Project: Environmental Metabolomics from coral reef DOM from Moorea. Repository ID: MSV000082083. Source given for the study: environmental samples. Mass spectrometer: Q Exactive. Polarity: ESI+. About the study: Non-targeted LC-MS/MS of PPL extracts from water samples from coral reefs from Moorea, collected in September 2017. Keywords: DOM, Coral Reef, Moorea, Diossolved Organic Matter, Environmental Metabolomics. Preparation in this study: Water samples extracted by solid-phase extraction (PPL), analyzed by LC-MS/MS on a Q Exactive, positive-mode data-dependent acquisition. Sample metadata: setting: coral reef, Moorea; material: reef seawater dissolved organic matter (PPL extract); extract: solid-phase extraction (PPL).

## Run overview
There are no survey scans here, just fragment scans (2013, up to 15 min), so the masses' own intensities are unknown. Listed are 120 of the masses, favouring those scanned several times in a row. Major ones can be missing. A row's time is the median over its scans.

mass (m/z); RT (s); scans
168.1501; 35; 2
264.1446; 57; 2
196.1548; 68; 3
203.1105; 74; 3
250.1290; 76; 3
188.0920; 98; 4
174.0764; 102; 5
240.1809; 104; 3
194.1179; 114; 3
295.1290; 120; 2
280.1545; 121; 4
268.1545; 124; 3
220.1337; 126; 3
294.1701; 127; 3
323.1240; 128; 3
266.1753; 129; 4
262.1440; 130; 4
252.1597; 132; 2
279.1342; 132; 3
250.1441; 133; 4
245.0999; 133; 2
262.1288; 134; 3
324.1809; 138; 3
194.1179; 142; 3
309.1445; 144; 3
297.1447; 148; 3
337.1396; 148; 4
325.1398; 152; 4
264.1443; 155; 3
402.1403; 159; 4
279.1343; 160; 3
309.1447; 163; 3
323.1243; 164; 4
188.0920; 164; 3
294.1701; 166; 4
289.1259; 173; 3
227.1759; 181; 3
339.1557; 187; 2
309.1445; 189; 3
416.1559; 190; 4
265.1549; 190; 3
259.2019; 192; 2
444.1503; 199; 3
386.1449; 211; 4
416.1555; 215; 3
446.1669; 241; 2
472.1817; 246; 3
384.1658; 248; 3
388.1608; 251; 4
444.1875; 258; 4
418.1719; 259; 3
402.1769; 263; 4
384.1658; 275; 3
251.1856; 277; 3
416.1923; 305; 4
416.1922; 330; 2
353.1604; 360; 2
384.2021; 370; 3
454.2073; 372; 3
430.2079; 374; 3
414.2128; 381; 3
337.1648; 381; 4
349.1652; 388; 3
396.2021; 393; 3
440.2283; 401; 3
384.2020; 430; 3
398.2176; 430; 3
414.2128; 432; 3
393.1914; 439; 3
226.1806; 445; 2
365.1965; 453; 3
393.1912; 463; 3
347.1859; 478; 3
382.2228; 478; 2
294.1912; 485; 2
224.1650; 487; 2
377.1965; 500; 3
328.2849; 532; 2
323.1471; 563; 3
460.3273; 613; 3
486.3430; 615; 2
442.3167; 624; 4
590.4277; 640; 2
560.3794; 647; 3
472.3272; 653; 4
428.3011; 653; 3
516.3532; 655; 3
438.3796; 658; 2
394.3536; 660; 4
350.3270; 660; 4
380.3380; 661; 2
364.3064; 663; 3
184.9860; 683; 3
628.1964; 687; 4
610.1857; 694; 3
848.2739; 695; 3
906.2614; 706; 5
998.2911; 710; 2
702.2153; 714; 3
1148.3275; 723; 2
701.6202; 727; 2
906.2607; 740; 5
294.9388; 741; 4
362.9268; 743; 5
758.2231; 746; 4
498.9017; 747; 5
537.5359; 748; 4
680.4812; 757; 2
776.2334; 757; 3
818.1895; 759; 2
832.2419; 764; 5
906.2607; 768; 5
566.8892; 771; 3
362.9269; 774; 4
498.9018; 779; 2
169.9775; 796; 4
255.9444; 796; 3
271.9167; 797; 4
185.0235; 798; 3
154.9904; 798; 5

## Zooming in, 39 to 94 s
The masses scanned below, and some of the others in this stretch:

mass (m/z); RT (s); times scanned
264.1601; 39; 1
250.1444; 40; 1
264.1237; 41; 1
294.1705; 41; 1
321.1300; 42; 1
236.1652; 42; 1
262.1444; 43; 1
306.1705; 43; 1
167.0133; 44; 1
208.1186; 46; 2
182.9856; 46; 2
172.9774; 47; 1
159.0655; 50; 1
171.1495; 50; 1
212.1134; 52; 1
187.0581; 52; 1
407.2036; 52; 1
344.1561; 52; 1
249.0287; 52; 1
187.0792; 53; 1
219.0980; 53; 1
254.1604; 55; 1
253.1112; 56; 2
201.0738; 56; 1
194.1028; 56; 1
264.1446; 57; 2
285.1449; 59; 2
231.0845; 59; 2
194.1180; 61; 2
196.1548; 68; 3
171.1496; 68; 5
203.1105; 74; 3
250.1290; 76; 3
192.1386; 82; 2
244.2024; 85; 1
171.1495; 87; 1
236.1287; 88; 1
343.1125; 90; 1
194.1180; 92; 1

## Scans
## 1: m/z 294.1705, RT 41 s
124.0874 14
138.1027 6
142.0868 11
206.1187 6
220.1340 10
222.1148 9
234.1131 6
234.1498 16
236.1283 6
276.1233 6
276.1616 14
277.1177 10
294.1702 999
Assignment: Best ion formula, uncertain: C16H24NO4+.

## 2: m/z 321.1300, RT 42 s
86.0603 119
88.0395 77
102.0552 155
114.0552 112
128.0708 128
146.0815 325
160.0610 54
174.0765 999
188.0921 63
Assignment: Likely formula C12H20N2O8 ([M+H]+, ion C12H21N2O8+). Confidence 0.99. Likely class: Carboxylic acids and derivatives.
Structure candidates for C12H20N2O8 [M+H]+, most likely first: COC(=O)CN(CCN(CC(=O)O)CC(=O)OC)CC(=O)O: 0.15; CC(C(=O)O)N(CCN(CC(=O)O)C(C)C(=O)O)CC(=O)O: 0.07; O=C(O)CCN(CCN(CCC(=O)O)CC(=O)O)CC(=O)O: 0.04; something else: 0.74
Peaks: 86.0603 = C4H8NO+; 88.0395 = C3H6NO2+; 102.0552 = C4H8NO2+; 114.0552 = C5H8NO2+; 128.0708 = C6H10NO2+; 146.0815 = C6H12NO3+; 160.0610 = C6H10NO4+; 174.0765 = C7H12NO4+; 188.0921 = C8H14NO4+

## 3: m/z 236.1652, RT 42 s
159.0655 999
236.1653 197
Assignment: Best ion formula, uncertain: C14H22NO2+. A better scan would help confirm this. Some main peaks are unassigned, so the spectrum may be mixed.

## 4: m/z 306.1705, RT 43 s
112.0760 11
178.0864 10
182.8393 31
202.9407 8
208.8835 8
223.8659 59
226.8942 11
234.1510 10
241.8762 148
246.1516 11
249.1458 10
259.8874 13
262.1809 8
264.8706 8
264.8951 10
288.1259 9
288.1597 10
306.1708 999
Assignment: Best ion formula, uncertain: C17H24NO4+. A better scan would help confirm this.

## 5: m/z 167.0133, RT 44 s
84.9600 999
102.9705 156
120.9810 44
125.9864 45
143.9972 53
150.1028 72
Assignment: Reads as inorganic or metal-containing ion. Confidence 0.80.

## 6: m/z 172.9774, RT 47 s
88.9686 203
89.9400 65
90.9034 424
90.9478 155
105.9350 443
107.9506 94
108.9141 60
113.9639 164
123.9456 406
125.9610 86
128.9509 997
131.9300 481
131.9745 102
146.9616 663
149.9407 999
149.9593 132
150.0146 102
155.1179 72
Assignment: Reads as inorganic or metal-containing ion. Confidence 0.80.

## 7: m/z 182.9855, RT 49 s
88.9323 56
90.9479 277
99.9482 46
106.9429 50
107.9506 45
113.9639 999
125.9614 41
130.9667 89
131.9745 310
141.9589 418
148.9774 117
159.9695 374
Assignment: Reads as inorganic or metal-containing ion. Confidence 0.80.

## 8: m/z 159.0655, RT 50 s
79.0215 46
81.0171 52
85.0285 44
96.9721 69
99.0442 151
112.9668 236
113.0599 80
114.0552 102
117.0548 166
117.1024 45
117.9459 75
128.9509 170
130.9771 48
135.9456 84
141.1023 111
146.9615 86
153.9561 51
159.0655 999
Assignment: Likely formula C7H10O4 ([M+H]+, ion C7H11O4+).

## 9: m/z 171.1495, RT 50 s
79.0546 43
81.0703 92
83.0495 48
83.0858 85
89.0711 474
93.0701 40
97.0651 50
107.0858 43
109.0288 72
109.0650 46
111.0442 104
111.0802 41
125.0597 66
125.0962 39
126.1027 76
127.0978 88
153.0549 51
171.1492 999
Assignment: Likely formula C9H18N2O ([M+H]+, ion C9H19N2O+). Confidence 0.81.
Peaks: 79.0546 = C6H7+; 81.0703 = C6H9+; 83.0495 = C5H7O+; 83.0858 = C6H11+; 89.0711 = C3H9N2O+; 93.0701 = C7H9+; 97.0651 = C6H9O+; 107.0858 = C8H11+; 111.0802 = C7H11O+; 125.0962 = C8H13O+; 171.1492 = C9H19N2O+ precursor

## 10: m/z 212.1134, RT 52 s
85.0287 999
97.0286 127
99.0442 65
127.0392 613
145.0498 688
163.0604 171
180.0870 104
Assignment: [M+NH4]+ of C7H14O6; a weak lead is Methyl beta-galactoside, COC1OC(CO)C(O)C(O)C1O or something close to it. Confidence 0.51. Likely class: Organooxygen compounds.
Peaks: 85.0287 = C4H5O2+; 97.0286 = C5H5O2+; 99.0442 = C5H7O2+; 127.0392 = C6H7O3+; 145.0498 = C6H9O4+; 163.0604 = C6H11O5+; 180.0870 = C6H14NO5+

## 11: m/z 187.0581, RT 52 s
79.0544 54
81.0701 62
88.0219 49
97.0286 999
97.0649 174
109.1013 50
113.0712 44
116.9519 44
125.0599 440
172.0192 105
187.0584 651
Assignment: Likely formula C6H12O5 ([M+Na]+, ion C6H12NaO5+). A better scan would help confirm this. Confidence 0.73.
Peaks: 79.0544 = C6H7+; 97.0286 = C5H5O2+; 187.0584 = C6H12NaO5+ precursor

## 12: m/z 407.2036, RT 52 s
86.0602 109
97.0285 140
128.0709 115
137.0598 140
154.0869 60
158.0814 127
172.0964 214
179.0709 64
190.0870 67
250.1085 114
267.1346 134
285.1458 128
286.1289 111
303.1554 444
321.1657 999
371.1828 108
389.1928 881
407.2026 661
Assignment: Mass differences fit H2O to 389.1928, 2 H2O to 371.1828. Ranked ion formulas (unconfirmed): C17H31N2O9+ 0.64. The first would be C17H30N2O9 as [M+H]+. Under C17H31N2O9+: peaks explained: 389.1928 C17H29N2O8+, 371.1828 C17H27N2O7+, 321.1657 C13H25N2O7+, 303.1554 C13H23N2O6+, 286.1289 C13H20NO6+, 285.1458 C13H21N2O5+, 190.0870 C11H12NO2+, 179.0709 C10H11O3+, 172.0964 C8H14NO3+, 158.0814 C7H12NO3+, 154.0869 C8H12NO2+, 137.0598 C8H9O2+, 128.0709 C6H10NO2+, 97.0285 C5H5O2+, 86.0602 C4H8NO+. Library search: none.

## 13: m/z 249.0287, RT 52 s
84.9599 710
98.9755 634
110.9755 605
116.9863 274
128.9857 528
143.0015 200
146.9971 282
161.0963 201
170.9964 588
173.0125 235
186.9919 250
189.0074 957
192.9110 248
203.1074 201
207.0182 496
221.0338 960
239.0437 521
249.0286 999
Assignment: Probably not a sample metabolite as such: calcium adduct ion, CaC7H13O7+. Confidence 0.73.

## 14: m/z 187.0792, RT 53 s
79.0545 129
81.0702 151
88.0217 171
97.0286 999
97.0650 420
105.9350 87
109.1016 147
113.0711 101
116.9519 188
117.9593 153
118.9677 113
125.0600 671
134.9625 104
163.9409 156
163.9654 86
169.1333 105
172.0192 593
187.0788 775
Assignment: Best ion formula, uncertain: C9H15O2S+. This ion alone may not settle the call. Confidence 0.79.
Peaks: 79.0545 = C6H7+; 81.0702 = C6H9+; 97.0286 = C5H5O2+; 97.0650 = C6H9O+; 109.1016 = C8H13+; 125.0600 = C7H9O2+; 187.0788 = C9H15O2S+ precursor

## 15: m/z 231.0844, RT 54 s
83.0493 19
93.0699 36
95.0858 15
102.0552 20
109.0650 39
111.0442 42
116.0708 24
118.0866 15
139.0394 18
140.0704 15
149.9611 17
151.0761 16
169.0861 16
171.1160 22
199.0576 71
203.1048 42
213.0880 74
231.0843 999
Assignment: Composition C8H16NaO6+; not identified further. A better scan would help confirm this.

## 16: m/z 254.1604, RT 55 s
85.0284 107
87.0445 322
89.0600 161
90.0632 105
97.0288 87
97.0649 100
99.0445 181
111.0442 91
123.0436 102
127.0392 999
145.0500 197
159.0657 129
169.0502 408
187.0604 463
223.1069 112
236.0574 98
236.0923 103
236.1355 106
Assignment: Fragments with one fitting formula: 89.0600 C4H9O2+. No formula scored well. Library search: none.

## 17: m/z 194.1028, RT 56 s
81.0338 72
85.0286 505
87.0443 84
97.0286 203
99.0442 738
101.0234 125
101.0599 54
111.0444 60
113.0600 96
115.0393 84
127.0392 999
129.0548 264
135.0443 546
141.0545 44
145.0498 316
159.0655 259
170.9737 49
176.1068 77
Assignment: Likely formula C7H12O5 ([M+NH4]+, ion C7H16NO5+). Confidence 0.98.
Peaks: 81.0338 = C5H5O+; 85.0286 = C4H5O2+; 87.0443 = C4H7O2+; 97.0286 = C5H5O2+; 99.0442 = C5H7O2+; 101.0234 = C4H5O3+; 101.0599 = C5H9O2+; 111.0444 = C6H7O2+; 113.0600 = C6H9O2+; 115.0393 = C5H7O3+; 127.0392 = C6H7O3+; 129.0548 = C6H9O3+; 141.0545 = C7H9O3+; 145.0498 = C6H9O4+; 159.0655 = C7H11O4+

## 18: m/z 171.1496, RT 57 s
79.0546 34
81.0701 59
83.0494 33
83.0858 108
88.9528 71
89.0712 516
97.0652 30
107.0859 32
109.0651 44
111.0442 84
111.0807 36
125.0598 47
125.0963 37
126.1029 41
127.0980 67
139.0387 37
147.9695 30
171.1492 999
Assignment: Likely formula C9H18N2O ([M+H]+, ion C9H19N2O+). Confidence 0.92.
Peaks: 79.0546 = C6H7+; 81.0701 = C6H9+; 83.0494 = C5H7O+; 83.0858 = C6H11+; 89.0712 = C3H9N2O+; 97.0652 = C6H9O+; 107.0859 = C8H11+; 111.0807 = C7H11O+; 125.0963 = C8H13O+; 171.1492 = C9H19N2O+ precursor

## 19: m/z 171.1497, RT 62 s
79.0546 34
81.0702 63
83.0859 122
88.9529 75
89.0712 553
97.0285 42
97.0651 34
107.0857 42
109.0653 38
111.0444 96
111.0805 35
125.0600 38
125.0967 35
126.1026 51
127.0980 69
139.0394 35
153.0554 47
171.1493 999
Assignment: Likely formula C9H18N2O ([M+H]+, ion C9H19N2O+). Confidence 0.93.
Peaks: 79.0546 = C6H7+; 81.0702 = C6H9+; 83.0859 = C6H11+; 89.0712 = C3H9N2O+; 97.0651 = C6H9O+; 107.0857 = C8H11+; 111.0805 = C7H11O+; 125.0967 = C8H13O+; 171.1493 = C9H19N2O+ precursor

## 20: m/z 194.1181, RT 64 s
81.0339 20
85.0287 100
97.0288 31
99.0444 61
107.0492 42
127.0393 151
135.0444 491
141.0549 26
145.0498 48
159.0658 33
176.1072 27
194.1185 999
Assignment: Composition C11H16NO2+; not identified further. Confidence 1.00.
Peaks: 81.0339 = C5H5O+; 85.0287 = C4H5O2+; 97.0288 = C5H5O2+; 99.0444 = C5H7O2+; 107.0492 = C7H7O+; 135.0444 = C8H7O2+; 176.1072 = C11H14NO+; 194.1185 = C11H16NO2+ precursor

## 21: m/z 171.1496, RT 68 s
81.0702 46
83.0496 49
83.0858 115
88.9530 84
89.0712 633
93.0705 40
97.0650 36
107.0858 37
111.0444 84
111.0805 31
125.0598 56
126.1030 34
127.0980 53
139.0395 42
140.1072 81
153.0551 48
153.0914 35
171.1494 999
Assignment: Likely formula C9H18N2O ([M+H]+, ion C9H19N2O+). Confidence 0.94.
Peaks: 81.0702 = C6H9+; 83.0496 = C5H7O+; 83.0858 = C6H11+; 89.0712 = C3H9N2O+; 93.0705 = C7H9+; 97.0650 = C6H9O+; 107.0858 = C8H11+; 111.0805 = C7H11O+; 140.1072 = C8H14NO+; 171.1494 = C9H19N2O+ precursor

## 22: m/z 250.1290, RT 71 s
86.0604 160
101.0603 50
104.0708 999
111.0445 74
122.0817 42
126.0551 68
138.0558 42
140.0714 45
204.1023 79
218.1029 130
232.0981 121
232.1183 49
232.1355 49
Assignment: Likely formula C10H19NO6 ([M+H]+, ion C10H20NO6+). Confidence 0.87.
Peaks: 86.0604 = C4H8NO+; 101.0603 = C5H9O2+; 104.0708 = C4H10NO2+; 111.0445 = C6H7O2+; 122.0817 = C4H12NO3+; 126.0551 = C6H8NO2+; 138.0558 = C7H8NO2+; 140.0714 = C7H10NO2+; 218.1029 = C9H16NO5+; 232.1183 = C10H18NO5+

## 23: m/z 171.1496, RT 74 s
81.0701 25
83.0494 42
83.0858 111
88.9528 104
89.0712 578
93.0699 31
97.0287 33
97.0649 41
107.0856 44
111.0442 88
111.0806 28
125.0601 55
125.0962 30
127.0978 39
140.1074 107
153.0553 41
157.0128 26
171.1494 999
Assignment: Likely formula C9H18N2O ([M+H]+, ion C9H19N2O+). Confidence 0.94.
Peaks: 81.0701 = C6H9+; 83.0494 = C5H7O+; 83.0858 = C6H11+; 89.0712 = C3H9N2O+; 93.0699 = C7H9+; 97.0649 = C6H9O+; 107.0856 = C8H11+; 111.0806 = C7H11O+; 125.0962 = C8H13O+; 140.1074 = C8H14NO+; 171.1494 = C9H19N2O+ precursor

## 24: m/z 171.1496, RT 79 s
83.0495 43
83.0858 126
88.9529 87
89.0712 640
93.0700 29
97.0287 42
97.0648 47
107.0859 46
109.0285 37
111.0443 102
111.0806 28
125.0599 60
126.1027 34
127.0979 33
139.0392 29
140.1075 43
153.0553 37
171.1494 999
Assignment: Likely formula C9H18N2O ([M+H]+, ion C9H19N2O+). Confidence 0.94.
Peaks: 83.0495 = C5H7O+; 83.0858 = C6H11+; 89.0712 = C3H9N2O+; 93.0700 = C7H9+; 97.0648 = C6H9O+; 107.0859 = C8H11+; 111.0806 = C7H11O+; 140.1075 = C8H14NO+; 171.1494 = C9H19N2O+ precursor

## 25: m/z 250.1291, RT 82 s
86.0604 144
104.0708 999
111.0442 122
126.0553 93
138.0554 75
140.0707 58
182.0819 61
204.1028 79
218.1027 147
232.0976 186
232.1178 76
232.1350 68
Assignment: Likely formula C10H19NO6 ([M+H]+, ion C10H20NO6+). Confidence 0.86.
Peaks: 86.0604 = C4H8NO+; 104.0708 = C4H10NO2+; 111.0442 = C6H7O2+; 126.0553 = C6H8NO2+; 138.0554 = C7H8NO2+; 140.0707 = C7H10NO2+; 182.0819 = C9H12NO3+; 218.1027 = C9H16NO5+; 232.1178 = C10H18NO5+

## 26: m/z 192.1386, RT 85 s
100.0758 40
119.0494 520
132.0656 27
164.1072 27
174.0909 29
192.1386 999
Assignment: Composition C12H18NO+; not identified further. Confidence 1.00. Likely class: Benzene and substituted derivatives.
Peaks: 100.0758 = C5H10NO+; 119.0494 = C8H7O+; 164.1072 = C10H14NO+; 192.1386 = C12H18NO+ precursor

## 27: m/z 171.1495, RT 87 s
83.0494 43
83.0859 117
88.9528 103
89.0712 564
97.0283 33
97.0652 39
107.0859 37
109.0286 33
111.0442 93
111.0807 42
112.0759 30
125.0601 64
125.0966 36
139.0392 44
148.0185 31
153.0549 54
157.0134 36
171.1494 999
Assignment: Likely formula C9H18N2O ([M+H]+, ion C9H19N2O+). Confidence 0.94.
Peaks: 83.0494 = C5H7O+; 83.0859 = C6H11+; 89.0712 = C3H9N2O+; 97.0652 = C6H9O+; 107.0859 = C8H11+; 111.0807 = C7H11O+; 112.0759 = C6H10NO+; 125.0966 = C8H13O+; 171.1494 = C9H19N2O+ precursor

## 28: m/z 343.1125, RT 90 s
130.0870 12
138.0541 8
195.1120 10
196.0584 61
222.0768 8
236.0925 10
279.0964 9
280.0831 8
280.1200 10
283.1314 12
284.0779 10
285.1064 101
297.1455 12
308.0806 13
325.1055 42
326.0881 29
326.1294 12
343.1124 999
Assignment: Likely formula C12H20N2O8 ([M+Na]+, ion C12H20N2NaO8+). This ion alone may not settle the call. Confidence 0.80.
Peaks: 130.0870 = C6H12NO2+; 196.0584 = C7H11NNaO4+; 222.0768 = C11H12NO4+; 279.0964 = C11H16N2NaO5+; 284.0779 = C12H14NO7+; 285.1064 = C10H18N2NaO6+; 343.1124 = C12H20N2NaO8+ precursor

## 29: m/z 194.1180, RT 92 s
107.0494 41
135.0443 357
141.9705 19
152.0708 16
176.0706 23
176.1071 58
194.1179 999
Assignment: Likely formula C11H15NO2 ([M+H]+, ion C11H16NO2+). Confidence 0.86.
Structure candidates for C11H15NO2 [M+H]+, most likely first: 2-phenyl-2-(propylamino)acetic acid, CCCNC(C(=O)O)c1ccccc1: 0.14; 2-phenyl-2-(trimethylazaniumyl)acetate, C[N+](C)(C)C(C(=O)[O-])c1ccccc1: 0.07; something else: 0.79
Peaks: 107.0494 = C7H7O+; 135.0443 = C8H7O2+; 152.0708 = C8H10NO2+; 176.1071 = C11H14NO+; 194.1179 = C11H16NO2+ precursor

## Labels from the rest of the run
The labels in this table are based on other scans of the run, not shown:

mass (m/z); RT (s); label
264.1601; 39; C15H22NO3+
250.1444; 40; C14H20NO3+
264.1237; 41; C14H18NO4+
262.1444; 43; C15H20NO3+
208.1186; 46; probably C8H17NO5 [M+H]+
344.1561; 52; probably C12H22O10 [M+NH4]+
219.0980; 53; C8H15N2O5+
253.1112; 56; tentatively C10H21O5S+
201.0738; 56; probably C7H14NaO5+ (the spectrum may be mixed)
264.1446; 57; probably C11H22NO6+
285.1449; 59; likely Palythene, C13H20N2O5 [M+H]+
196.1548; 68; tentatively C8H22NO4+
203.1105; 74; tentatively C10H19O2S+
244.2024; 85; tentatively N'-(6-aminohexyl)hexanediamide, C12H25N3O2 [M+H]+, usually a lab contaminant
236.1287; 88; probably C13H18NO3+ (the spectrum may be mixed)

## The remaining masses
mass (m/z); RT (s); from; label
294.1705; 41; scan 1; tentatively C16H24NO4+
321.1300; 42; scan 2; probably C12H20N2O8 [M+H]+
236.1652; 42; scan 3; tentatively C14H22NO2+ (the spectrum may be mixed)
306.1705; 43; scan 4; tentatively C17H24NO4+
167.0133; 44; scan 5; probably an inorganic or metal-containing ion
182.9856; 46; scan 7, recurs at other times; probably an inorganic or metal-containing ion (perhaps background, or a peak's tail)
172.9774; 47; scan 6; probably an inorganic or metal-containing ion
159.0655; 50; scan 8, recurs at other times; probably C7H10O4 [M+H]+ (perhaps background, or a peak's tail)
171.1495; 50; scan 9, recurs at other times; probably C9H18N2O [M+H]+ (perhaps background, or a peak's tail)
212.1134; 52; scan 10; tentatively Methyl beta-galactoside or an isomer, C7H14O6 [M+NH4]+
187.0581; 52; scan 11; probably C6H12O5 [M+Na]+
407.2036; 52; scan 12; unknown
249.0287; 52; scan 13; probably a calcium adduct ion
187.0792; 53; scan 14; tentatively C9H15O2S+
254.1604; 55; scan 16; unknown
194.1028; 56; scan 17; probably C7H12O5 [M+NH4]+
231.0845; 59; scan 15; probably C8H16NaO6+
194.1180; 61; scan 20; C11H16NO2+
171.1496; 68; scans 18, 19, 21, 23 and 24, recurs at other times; probably C9H18N2O [M+H]+ (perhaps background, or a peak's tail)
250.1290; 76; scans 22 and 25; probably C10H19NO6 [M+H]+
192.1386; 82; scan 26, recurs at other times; C12H18NO+ (perhaps background, or a peak's tail)
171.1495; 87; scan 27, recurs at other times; probably C9H18N2O [M+H]+ (perhaps background, or a peak's tail)
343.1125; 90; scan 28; probably C12H20N2O8 [M+Na]+
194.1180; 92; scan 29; probably C11H15NO2 [M+H]+